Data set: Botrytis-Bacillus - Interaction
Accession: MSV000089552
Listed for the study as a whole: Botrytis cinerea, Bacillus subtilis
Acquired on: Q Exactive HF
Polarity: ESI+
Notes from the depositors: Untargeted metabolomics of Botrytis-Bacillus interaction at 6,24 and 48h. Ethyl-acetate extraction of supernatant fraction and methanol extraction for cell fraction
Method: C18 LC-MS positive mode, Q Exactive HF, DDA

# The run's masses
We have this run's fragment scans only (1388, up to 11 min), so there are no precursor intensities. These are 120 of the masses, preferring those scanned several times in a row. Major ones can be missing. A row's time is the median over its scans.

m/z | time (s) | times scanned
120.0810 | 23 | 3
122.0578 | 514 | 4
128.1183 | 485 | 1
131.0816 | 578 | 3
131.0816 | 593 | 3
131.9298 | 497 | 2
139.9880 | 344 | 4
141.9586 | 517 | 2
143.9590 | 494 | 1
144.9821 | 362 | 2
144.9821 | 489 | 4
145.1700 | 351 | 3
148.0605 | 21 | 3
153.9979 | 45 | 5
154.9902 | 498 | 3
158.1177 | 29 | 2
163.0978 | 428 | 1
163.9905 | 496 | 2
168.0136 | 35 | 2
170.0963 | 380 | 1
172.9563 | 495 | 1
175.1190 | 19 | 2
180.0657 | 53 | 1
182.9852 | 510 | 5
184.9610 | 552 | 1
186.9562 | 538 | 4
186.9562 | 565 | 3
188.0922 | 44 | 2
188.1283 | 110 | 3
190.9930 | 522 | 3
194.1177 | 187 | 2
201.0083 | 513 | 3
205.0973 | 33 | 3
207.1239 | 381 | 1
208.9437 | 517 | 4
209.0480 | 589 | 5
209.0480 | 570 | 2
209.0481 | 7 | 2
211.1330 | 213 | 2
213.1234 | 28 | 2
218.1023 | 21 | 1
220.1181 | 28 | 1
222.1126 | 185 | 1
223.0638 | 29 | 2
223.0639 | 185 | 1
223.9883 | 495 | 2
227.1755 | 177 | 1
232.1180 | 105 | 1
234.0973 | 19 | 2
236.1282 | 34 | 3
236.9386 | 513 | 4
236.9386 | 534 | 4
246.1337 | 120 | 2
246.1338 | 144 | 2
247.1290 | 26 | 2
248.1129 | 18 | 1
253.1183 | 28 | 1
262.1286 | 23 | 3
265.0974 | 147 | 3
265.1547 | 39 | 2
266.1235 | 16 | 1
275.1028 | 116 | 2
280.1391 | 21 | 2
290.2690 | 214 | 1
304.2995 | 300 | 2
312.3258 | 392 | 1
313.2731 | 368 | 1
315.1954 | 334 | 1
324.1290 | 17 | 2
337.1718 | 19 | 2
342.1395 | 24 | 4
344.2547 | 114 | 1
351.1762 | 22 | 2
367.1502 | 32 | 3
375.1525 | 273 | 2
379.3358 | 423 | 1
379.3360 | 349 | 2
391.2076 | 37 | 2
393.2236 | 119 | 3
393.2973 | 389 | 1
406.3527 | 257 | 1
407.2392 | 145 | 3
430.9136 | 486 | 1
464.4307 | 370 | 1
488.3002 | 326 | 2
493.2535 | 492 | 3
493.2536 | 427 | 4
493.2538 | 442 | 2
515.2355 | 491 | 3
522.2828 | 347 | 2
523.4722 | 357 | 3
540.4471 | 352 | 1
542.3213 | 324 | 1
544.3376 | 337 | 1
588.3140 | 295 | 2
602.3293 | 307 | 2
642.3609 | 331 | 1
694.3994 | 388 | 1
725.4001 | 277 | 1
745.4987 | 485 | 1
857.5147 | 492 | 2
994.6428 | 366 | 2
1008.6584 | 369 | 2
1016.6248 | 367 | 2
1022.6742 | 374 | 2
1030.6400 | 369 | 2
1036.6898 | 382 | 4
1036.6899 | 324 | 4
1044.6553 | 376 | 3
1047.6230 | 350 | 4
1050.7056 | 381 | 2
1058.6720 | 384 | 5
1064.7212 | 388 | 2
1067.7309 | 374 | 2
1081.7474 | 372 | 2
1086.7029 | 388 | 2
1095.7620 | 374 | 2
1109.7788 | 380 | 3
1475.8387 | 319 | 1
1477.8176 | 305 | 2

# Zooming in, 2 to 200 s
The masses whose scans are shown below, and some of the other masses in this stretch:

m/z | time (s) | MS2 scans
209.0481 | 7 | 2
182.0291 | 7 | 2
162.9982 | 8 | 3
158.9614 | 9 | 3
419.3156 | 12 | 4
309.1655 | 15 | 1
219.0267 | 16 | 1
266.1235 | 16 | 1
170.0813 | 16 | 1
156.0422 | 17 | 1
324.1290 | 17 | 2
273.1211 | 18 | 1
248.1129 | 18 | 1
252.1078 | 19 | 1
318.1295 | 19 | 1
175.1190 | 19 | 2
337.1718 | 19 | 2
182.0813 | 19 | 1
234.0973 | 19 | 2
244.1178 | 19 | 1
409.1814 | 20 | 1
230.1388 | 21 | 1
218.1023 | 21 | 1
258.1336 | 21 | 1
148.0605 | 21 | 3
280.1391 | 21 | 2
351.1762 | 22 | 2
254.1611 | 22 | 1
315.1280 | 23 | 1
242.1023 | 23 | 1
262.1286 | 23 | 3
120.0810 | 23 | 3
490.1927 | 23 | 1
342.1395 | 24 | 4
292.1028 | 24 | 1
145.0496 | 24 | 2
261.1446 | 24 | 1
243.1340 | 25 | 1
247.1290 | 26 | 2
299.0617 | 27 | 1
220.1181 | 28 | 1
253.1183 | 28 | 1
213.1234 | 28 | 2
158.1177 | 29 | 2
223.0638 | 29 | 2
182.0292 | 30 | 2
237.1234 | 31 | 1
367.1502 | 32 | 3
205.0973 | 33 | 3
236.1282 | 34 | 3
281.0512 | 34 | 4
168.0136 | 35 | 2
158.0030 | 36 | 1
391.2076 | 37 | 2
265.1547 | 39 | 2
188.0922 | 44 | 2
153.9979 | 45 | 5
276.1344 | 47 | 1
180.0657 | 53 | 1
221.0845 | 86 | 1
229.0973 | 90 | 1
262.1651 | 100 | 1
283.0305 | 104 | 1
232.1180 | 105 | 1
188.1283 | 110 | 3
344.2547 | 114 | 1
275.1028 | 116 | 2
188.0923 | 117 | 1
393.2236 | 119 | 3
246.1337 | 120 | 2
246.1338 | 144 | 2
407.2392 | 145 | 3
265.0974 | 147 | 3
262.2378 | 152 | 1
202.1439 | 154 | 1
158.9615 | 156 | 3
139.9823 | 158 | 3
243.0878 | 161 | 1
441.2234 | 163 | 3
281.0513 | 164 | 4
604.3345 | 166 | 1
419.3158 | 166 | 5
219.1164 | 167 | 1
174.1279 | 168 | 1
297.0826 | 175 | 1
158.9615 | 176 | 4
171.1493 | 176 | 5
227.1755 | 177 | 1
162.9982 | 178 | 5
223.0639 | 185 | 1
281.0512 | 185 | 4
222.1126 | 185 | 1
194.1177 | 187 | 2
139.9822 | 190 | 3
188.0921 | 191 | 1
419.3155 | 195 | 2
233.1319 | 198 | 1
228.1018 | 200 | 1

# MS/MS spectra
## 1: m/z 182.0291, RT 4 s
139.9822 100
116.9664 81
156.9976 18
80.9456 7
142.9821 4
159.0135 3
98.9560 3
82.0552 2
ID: Likely inorganic or metal-containing ion.

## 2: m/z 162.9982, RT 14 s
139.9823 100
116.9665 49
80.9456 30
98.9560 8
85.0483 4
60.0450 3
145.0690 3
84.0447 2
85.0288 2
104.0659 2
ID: Likely inorganic or metal-containing ion.

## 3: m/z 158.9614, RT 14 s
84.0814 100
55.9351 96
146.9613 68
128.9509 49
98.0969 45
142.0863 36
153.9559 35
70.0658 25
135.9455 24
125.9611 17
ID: Likely salt cluster ion.

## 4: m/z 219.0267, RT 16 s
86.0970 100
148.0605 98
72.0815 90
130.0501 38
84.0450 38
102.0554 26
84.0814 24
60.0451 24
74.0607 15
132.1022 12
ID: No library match. Formula: undetermined. Low-mass fragments fit 130.0501 C5H8NO3+, 102.0554 C4H8NO2+, 84.0450 C4H6NO+, 74.0607 C3H8NO+. Commonly read as 84.0450 (glutamate or glutamine fragment), though other structures fit.

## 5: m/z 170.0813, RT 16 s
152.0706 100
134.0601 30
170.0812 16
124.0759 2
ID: Likely pyridoxine, Cc1ncc(CO)c(CO)c1O or a close isomer (C8H11NO3, [M+H]+). Class: Pyridines and derivatives.
Peaks:
- 134.0601 C8H8NO+ loss of 2 H2O
- 152.0706 C8H10NO2+ loss of H2O
- 170.0812 precursor
Ranked candidates for C8H11NO3 [M+H]+:
- pyridoxine, Cc1ncc(CO)c(CO)c1O: 46%
- none of these: 54%

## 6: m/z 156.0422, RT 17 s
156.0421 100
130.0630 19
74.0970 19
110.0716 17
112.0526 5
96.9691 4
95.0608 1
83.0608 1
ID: Composition C8H7NNaO+; not identified further. This ion alone may not settle the call.

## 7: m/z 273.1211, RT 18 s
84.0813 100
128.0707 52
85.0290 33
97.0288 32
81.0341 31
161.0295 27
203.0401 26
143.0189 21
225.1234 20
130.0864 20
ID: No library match. Formula: undetermined. Low-mass fragments fit 130.0864 C6H12NO2+, 128.0707 C6H10NO2+, 97.0288 C5H5O2+, 85.0290 C4H5O2+, 84.0813 C5H10N+, 81.0341 C5H5O+. Commonly read as 84.0813 (lysine or pipecolate immonium), though other structures fit.

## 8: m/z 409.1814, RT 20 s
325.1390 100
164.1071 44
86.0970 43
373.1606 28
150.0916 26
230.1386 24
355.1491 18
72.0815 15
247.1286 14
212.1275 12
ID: Likely formula C16H28N2O10 ([M+H]+, ion C16H29N2O10+). Class: Carboxylic acids and derivatives.
Peaks:
- 72.0815 C4H10N+
- 86.0970 C5H12N+
- 150.0916 C9H12NO+
- 164.1071 C10H14NO+
- 230.1386 C11H20NO4+
- 247.1286 C10H19N2O5+
- 325.1390 C15H21N2O6+
- 373.1606 C16H25N2O8+ loss of 2 H2O
Ranked candidates for C16H28N2O10 [M+H]+:
- N-(1-deoxyfructos-1-yl)-isoleucyl-aspartate, CCC(C)C(NCC1(O)OCC(O)C(O)C1O)C(=O)NC(CC(=O)O)C(=O)O: 35%
- N-(1-deoxyfructos-1-yl)-valyl-glutamate, CC(C)C(NCC1(O)OCC(O)C(O)C1O)C(=O)NC(CCC(=O)O)C(=O)O: 5%
- CC(C)CC(NCC(=O)C(O)C(O)C(O)CO)C(=O)NC(CC(=O)O)C(=O)O (in silico): 4%
- none of these: 56%

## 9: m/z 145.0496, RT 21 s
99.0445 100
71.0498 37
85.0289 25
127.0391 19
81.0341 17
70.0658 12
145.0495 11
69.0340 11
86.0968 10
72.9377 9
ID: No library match. Formula: undetermined. Mass differences fit H2O to 127.0391, CH2O2 to 99.0445, C2H4O2 to 85.0289, C2H2O3 to 71.0498. Low-mass fragments fit 127.0391 C6H7O3+, 99.0445 C5H7O2+, 85.0289 C4H5O2+, 81.0341 C5H5O+, 71.0498 C4H7O+, 69.0340 C4H5O+.

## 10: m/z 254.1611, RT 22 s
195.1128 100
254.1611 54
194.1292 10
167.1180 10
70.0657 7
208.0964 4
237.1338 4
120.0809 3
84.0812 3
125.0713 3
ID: [M+H]+ of C11H19N5O2; a weak lead is Verpacamide A, NC(N)=NCCCC1NC(=O)C2CCCN2C1=O or something close to it.
Peaks:
- 70.0657 C4H8N+
- 167.1180 C9H15N2O+ loss of C2H5N3O
- 194.1292 C10H16N3O+ loss of CH4N2O
- 195.1128 C10H15N2O2+ loss of CH5N3
- 254.1611 precursor

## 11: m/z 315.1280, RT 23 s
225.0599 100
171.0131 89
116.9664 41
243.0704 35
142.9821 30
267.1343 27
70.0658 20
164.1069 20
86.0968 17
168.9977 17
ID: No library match. Formula: undetermined. Low-mass fragments fit 86.0968 C5H12N+, 70.0658 C4H8N+. Commonly read as 86.0968 (leucine or isoleucine immonium), 70.0658 (proline immonium), though other structures fit.

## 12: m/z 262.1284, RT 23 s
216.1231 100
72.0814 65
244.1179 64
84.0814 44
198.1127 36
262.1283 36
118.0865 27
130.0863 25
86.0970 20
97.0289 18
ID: Composition C11H20NO6+; not identified further. Class: Carboxylic acids and derivatives.
Peaks:
- 72.0814 C4H10N+
- 84.0814 C5H10N+
- 86.0970 C5H12N+
- 97.0289 C5H5O2+
- 118.0865 C5H12NO2+
- 130.0863 C6H12NO2+
- 198.1127 C10H16NO3+ loss of CH2O2 + H2O
- 216.1231 C10H18NO4+ loss of CH2O2
- 244.1179 C11H18NO5+ loss of H2O
- 262.1283 precursor

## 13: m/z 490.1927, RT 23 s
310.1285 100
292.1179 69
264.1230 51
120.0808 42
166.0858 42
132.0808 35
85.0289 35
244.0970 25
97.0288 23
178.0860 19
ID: Likely formula C21H31NO12 ([M+H]+, ion C21H32NO12+).
Peaks:
- 85.0289 C4H5O2+
- 97.0288 C5H5O2+
- 120.0808 C8H10N+
- 132.0808 C9H10N+
- 166.0858 C9H12NO2+
- 178.0860 C10H12NO2+
- 244.0970 C14H14NO3+
- 264.1230 C14H18NO4+
- 292.1179 C15H18NO5+
- 310.1285 C15H20NO6+
Ranked candidates for C21H31NO12 [M+H]+:
- O=C(O)C(Cc1ccccc1)NCC1(O)OCC(O)C(OC2OC(CO)C(O)C(O)C2O)C1O: 19%
- O=C(O)C(Cc1ccccc1)NCC1(O)OC(CO)C(OC2OC(CO)C(O)C(O)C2O)C1O (in silico): 5%
- none of these: 76%

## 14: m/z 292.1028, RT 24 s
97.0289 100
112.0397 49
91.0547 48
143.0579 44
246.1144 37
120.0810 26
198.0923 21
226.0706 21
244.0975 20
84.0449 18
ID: Composition C11H18NO8+; not identified further.
Peaks:
- 84.0449 C4H6NO+
- 91.0547 C7H7+
- 97.0289 C5H5O2+
- 112.0397 C5H6NO2+
- 120.0810 C8H10N+
- 226.0706 C10H12NO5+

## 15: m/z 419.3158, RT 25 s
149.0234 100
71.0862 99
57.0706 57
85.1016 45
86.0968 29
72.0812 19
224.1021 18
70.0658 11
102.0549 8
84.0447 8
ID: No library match. Formula: undetermined. Low-mass fragments fit 102.0549 C4H8NO2+, 86.0968 C5H12N+, 85.1016 C6H13+, 84.0447 C4H6NO+, 72.0812 C4H10N+, 71.0862 C5H11+, 70.0658 C4H8N+, 57.0706 C4H9+. Commonly read as 86.0968 (leucine or isoleucine immonium), though other structures fit.

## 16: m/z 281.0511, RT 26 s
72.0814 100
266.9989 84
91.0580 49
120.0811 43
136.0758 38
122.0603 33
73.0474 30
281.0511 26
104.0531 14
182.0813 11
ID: Likely metal adduct ion. A better scan would help confirm this.

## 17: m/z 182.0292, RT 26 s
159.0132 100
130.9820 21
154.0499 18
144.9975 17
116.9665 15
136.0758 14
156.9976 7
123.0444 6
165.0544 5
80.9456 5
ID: Likely inorganic or metal-containing ion. A better scan would help confirm this.

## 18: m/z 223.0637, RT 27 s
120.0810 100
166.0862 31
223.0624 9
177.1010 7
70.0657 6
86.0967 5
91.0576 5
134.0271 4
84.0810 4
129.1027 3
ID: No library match. Formula: undetermined. Low-mass fragments fit 120.0810 C8H10N+, 70.0657 C4H8N+. Commonly read as 120.0810 (phenylalanine immonium), though other structures fit.

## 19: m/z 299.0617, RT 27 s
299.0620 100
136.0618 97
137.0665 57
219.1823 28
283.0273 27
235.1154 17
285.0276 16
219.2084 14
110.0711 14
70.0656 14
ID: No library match. Formula: undetermined. Low-mass fragments fit 136.0618 C5H6N5+, 110.0711 C5H8N3+, 70.0656 C4H8N+. Commonly read as 136.0618 (protonated adenine), though other structures fit.

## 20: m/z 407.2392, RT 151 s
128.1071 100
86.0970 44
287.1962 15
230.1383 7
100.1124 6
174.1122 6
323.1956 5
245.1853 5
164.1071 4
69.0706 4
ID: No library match. Formula candidates: C18H35N2O8+, score 0.47. Low-mass fragments fit 128.1071 C7H14NO+, 100.1124 C6H14N+, 86.0970 C5H12N+. Commonly read as 86.0970 (leucine or isoleucine immonium), though other structures fit.

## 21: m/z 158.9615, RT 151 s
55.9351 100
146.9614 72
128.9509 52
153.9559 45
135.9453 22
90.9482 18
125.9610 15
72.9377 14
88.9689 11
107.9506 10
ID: Likely salt cluster ion.

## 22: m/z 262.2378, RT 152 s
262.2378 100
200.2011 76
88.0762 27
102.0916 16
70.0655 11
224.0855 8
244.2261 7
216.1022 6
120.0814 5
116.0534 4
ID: [M+H]+ of C14H31NO3; best candidate, uncertain: 2-[2-(2-hydroxyethoxy)ethyl-octylamino]ethanol, CCCCCCCCN(CCO)CCOCCO. Class: Organonitrogen compounds.
Peaks:
- 70.0655 C4H8N+
- 88.0762 C4H10NO+
- 102.0916 C5H12NO+
- 200.2011 C12H26NO+ loss of C2H6O2
- 262.2378 precursor
Ranked candidates for C14H31NO3 [M+H]+:
- 2-[2-(2-hydroxyethoxy)ethyl-octylamino]ethanol, CCCCCCCCN(CCO)CCOCCO: 69%
- none of these: 31%

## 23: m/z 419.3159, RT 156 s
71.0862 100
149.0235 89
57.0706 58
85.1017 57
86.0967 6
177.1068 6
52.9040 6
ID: Likely formula C26H42O4 ([M+H]+, ion C26H43O4+).
Peaks:
- 57.0706 C4H9+
- 71.0862 C5H11+
- 85.1017 C6H13+
- 149.0235 C8H5O3+

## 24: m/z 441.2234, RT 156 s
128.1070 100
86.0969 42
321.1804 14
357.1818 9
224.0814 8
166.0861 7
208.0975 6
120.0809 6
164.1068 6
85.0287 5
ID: Likely formula C21H32N2O8 ([M+H]+, ion C21H33N2O8+). Class: Carboxylic acids and derivatives.
Peaks:
- 85.0287 C4H5O2+
- 86.0969 C5H12N+
- 120.0809 C8H10N+
- 128.1070 C7H14NO+
- 164.1068 C10H14NO+
- 166.0861 C9H12NO2+
- 208.0975 C11H14NO3+
- 321.1804 C17H25N2O4+
- 357.1818 C20H25N2O4+
Ranked candidates for C21H32N2O8 [M+H]+:
- CC(C)CC(NC1OC(CO)C(O)C(O)C1O)C(=O)NC(Cc1ccccc1)C(=O)O (in silico): 11%
- none of these: 89%

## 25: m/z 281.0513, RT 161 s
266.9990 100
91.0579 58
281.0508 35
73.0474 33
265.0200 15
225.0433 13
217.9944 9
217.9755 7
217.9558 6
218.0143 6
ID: Likely siloxane background ion.

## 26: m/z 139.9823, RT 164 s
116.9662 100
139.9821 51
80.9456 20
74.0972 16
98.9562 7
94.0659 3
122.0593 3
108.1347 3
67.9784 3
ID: Likely inorganic or metal-containing ion.

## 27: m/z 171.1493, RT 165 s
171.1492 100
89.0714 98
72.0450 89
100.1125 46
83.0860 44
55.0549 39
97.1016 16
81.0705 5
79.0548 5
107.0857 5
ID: Likely formula C9H18N2O ([M+H]+, ion C9H19N2O+).
Peaks:
- 55.0549 C4H7+
- 72.0450 C3H6NO+ loss of C6H13N
- 79.0548 C6H7+
- 81.0705 C6H9+ loss of C3H10N2O
- 83.0860 C6H11+ loss of C3H8N2O
- 89.0714 C3H9N2O+ loss of C6H10
- 97.1016 C7H13+ loss of C2H6N2O
- 100.1125 C6H14N+ loss of C3H5NO
- 107.0857 C8H11+
- 171.1492 precursor

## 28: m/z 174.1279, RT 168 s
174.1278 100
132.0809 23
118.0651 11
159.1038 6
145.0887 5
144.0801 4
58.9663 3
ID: [M+H]+ of C12H15N, probably 2,2,4-Trimethyl-1,2-dihydroquinoline, CC1=CC(C)(C)Nc2ccccc21. Class: Quinolines and derivatives.
Peaks:
- 118.0651 C8H8N+ loss of C4H8
- 132.0809 C9H10N+ loss of C3H6
- 145.0887 C10H11N+•
- 159.1038 C11H13N+•
- 174.1278 precursor
Ranked candidates for C12H15N [M+H]+:
- 2,2,4-Trimethyl-1,2-dihydroquinoline, CC1=CC(C)(C)Nc2ccccc21: 85%
- none of these: 15%

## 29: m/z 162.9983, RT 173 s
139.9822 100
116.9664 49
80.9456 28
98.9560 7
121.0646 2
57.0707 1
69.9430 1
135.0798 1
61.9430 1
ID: Likely inorganic or metal-containing ion.

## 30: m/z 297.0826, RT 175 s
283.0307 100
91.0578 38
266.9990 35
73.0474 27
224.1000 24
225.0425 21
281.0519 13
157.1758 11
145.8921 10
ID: Likely iron adduct ion: FeC10H25O4S+.

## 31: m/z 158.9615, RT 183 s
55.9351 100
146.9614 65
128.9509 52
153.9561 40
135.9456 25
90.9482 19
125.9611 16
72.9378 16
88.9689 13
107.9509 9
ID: Likely salt cluster ion.

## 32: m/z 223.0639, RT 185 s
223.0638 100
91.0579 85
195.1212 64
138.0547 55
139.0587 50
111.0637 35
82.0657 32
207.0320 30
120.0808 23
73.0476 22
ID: Likely siloxane background ion. A better scan would help confirm this.

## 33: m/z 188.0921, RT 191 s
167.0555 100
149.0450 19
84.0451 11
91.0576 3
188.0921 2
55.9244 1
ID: Likely siloxane background ion.

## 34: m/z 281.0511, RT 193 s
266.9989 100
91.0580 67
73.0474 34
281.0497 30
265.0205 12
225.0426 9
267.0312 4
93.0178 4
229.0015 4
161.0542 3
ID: Likely siloxane background ion.

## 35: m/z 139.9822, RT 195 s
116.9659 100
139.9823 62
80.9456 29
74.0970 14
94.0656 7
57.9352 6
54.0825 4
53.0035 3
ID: Likely inorganic or metal-containing ion.

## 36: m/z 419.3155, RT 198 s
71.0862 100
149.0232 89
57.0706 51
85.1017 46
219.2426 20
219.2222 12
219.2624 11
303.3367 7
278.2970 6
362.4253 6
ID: Likely formula C26H42O4 ([M+H]+, ion C26H43O4+). Class: Benzene and substituted derivatives.
Peaks:
- 57.0706 C4H9+
- 71.0862 C5H11+
- 85.1017 C6H13+
- 149.0232 C8H5O3+

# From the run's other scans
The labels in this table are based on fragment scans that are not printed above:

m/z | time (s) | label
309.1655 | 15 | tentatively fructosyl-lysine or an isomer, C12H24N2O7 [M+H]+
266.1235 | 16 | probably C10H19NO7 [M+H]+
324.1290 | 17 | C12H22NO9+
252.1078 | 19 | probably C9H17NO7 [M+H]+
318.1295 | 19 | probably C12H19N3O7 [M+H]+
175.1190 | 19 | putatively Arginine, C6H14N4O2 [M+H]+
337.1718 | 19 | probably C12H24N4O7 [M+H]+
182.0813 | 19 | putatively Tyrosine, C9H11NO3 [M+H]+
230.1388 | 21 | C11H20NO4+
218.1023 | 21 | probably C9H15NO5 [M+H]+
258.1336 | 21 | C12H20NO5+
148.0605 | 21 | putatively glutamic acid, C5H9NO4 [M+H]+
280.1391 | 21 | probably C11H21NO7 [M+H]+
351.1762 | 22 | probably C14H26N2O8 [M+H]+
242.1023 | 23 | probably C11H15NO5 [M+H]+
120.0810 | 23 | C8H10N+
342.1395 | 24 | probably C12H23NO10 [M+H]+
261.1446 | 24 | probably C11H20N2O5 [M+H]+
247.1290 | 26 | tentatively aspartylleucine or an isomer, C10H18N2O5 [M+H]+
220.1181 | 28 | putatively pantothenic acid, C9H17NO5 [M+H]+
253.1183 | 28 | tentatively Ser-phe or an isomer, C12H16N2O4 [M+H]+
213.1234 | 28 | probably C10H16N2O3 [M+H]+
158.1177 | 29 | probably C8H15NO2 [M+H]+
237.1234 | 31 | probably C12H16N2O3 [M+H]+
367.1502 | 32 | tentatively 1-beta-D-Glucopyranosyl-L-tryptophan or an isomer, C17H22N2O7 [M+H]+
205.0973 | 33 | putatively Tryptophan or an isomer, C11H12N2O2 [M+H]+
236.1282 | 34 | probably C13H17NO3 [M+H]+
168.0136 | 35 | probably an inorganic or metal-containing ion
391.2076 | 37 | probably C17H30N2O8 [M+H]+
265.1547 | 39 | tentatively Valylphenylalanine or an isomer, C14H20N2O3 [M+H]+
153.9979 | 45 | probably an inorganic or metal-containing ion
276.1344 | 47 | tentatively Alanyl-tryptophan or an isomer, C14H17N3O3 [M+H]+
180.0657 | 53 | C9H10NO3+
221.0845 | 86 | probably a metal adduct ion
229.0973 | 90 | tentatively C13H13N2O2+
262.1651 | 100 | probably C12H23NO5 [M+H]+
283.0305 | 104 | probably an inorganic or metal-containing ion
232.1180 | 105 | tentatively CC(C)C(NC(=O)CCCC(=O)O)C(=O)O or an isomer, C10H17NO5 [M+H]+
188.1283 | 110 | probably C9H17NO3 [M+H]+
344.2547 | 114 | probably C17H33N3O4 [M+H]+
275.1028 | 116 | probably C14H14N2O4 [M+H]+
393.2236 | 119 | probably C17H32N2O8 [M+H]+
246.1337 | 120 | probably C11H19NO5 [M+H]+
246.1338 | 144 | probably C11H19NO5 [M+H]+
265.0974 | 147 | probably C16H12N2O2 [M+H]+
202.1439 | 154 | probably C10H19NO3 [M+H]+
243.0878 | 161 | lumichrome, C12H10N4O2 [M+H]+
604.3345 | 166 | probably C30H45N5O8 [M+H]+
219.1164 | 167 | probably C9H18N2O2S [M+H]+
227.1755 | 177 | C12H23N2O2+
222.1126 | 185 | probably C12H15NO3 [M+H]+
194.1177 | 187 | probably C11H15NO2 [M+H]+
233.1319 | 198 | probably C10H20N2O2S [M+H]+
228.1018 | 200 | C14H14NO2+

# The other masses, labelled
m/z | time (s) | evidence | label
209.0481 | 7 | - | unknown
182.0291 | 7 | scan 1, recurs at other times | probably an inorganic or metal-containing ion (perhaps background, or a peak's tail)
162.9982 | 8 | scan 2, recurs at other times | probably an inorganic or metal-containing ion (perhaps background, or a peak's tail)
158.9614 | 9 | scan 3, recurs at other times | probably a salt cluster ion (perhaps background, or a peak's tail)
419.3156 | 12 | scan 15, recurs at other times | unknown (perhaps background, or a peak's tail)
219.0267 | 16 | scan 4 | unknown
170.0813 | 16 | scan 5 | likely pyridoxine or an isomer, C8H11NO3 [M+H]+
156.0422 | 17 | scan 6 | probably C8H7NNaO+
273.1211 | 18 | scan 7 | unknown
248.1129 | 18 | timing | probably [M+H-H2O]+ of the molecule that gives 266.1235 (C10H19NO7)
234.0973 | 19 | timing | probably [M+H-H2O]+ of the molecule that gives 252.1078 (C9H17NO7)
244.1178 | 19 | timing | probably [M+H-2H2O]+ of the molecule that gives 280.1391 (C11H21NO7)
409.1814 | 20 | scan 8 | probably C16H28N2O10 [M+H]+
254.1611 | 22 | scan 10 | tentatively Verpacamide A or an isomer, C11H19N5O2 [M+H]+
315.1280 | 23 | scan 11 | unknown
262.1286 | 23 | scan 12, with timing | probably [M+H-H2O]+ of the molecule that gives 280.1391 (C11H21NO7)
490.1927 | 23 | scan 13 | probably C21H31NO12 [M+H]+
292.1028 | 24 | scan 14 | C11H18NO8+
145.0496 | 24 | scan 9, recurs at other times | unknown (perhaps background, or a peak's tail)
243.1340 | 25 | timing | probably [M+H-H2O]+ of the molecule that gives 261.1446 (C11H20N2O5)
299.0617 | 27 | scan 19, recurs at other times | unknown (perhaps background, or a peak's tail)
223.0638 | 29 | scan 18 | unknown
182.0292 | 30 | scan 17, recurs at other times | probably an inorganic or metal-containing ion (perhaps background, or a peak's tail)
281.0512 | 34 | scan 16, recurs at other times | probably a metal adduct ion (perhaps background, or a peak's tail)
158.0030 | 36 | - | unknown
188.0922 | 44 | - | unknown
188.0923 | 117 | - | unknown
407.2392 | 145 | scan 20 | unknown
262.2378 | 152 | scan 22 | tentatively 2-[2-(2-hydroxyethoxy)ethyl-octylamino]ethanol, C14H31NO3 [M+H]+, usually a lab contaminant
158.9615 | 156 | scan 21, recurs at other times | probably a salt cluster ion (perhaps background, or a peak's tail)
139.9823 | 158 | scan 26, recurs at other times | probably an inorganic or metal-containing ion (perhaps background, or a peak's tail)
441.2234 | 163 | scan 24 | probably C21H32N2O8 [M+H]+
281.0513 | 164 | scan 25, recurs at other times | probably a siloxane background ion (perhaps background, or a peak's tail)
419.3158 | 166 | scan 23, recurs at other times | probably C26H42O4 [M+H]+ (perhaps background, or a peak's tail)
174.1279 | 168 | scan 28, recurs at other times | likely 2,2,4-Trimethyl-1,2-dihydroquinoline, C12H15N [M+H]+, usually a lab contaminant (perhaps background, or a peak's tail)
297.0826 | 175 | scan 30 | probably an iron adduct ion
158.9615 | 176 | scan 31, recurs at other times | probably a salt cluster ion (perhaps background, or a peak's tail)
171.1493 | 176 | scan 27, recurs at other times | probably C9H18N2O [M+H]+ (perhaps background, or a peak's tail)
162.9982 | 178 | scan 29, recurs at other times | probably an inorganic or metal-containing ion (perhaps background, or a peak's tail)
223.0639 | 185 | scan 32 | probably a siloxane background ion
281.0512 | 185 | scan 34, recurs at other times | probably a siloxane background ion (perhaps background, or a peak's tail)
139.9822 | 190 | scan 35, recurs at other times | probably an inorganic or metal-containing ion (perhaps background, or a peak's tail)
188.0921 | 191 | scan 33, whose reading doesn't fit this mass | unknown
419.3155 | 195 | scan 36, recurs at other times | probably C26H42O4 [M+H]+ (perhaps background, or a peak's tail)

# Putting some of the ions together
- At 16 s, 2 masses probably come from one molecule, C10H19NO7: 266.1235 [M+H]+ and 248.1129 [M+H-H2O]+.
- At 19 s, 2 masses probably come from one molecule, C9H17NO7: 252.1078 [M+H]+ and 234.0973 [M+H-H2O]+.
- At 21 s, 3 masses probably come from one molecule, C11H21NO7: 280.1391 [M+H]+, 262.1286 [M+H-H2O]+ and 244.1178 [M+H-2H2O]+.
- At 24 s, 2 masses probably come from one molecule, C11H20N2O5: 261.1446 [M+H]+ and 243.1340 [M+H-H2O]+.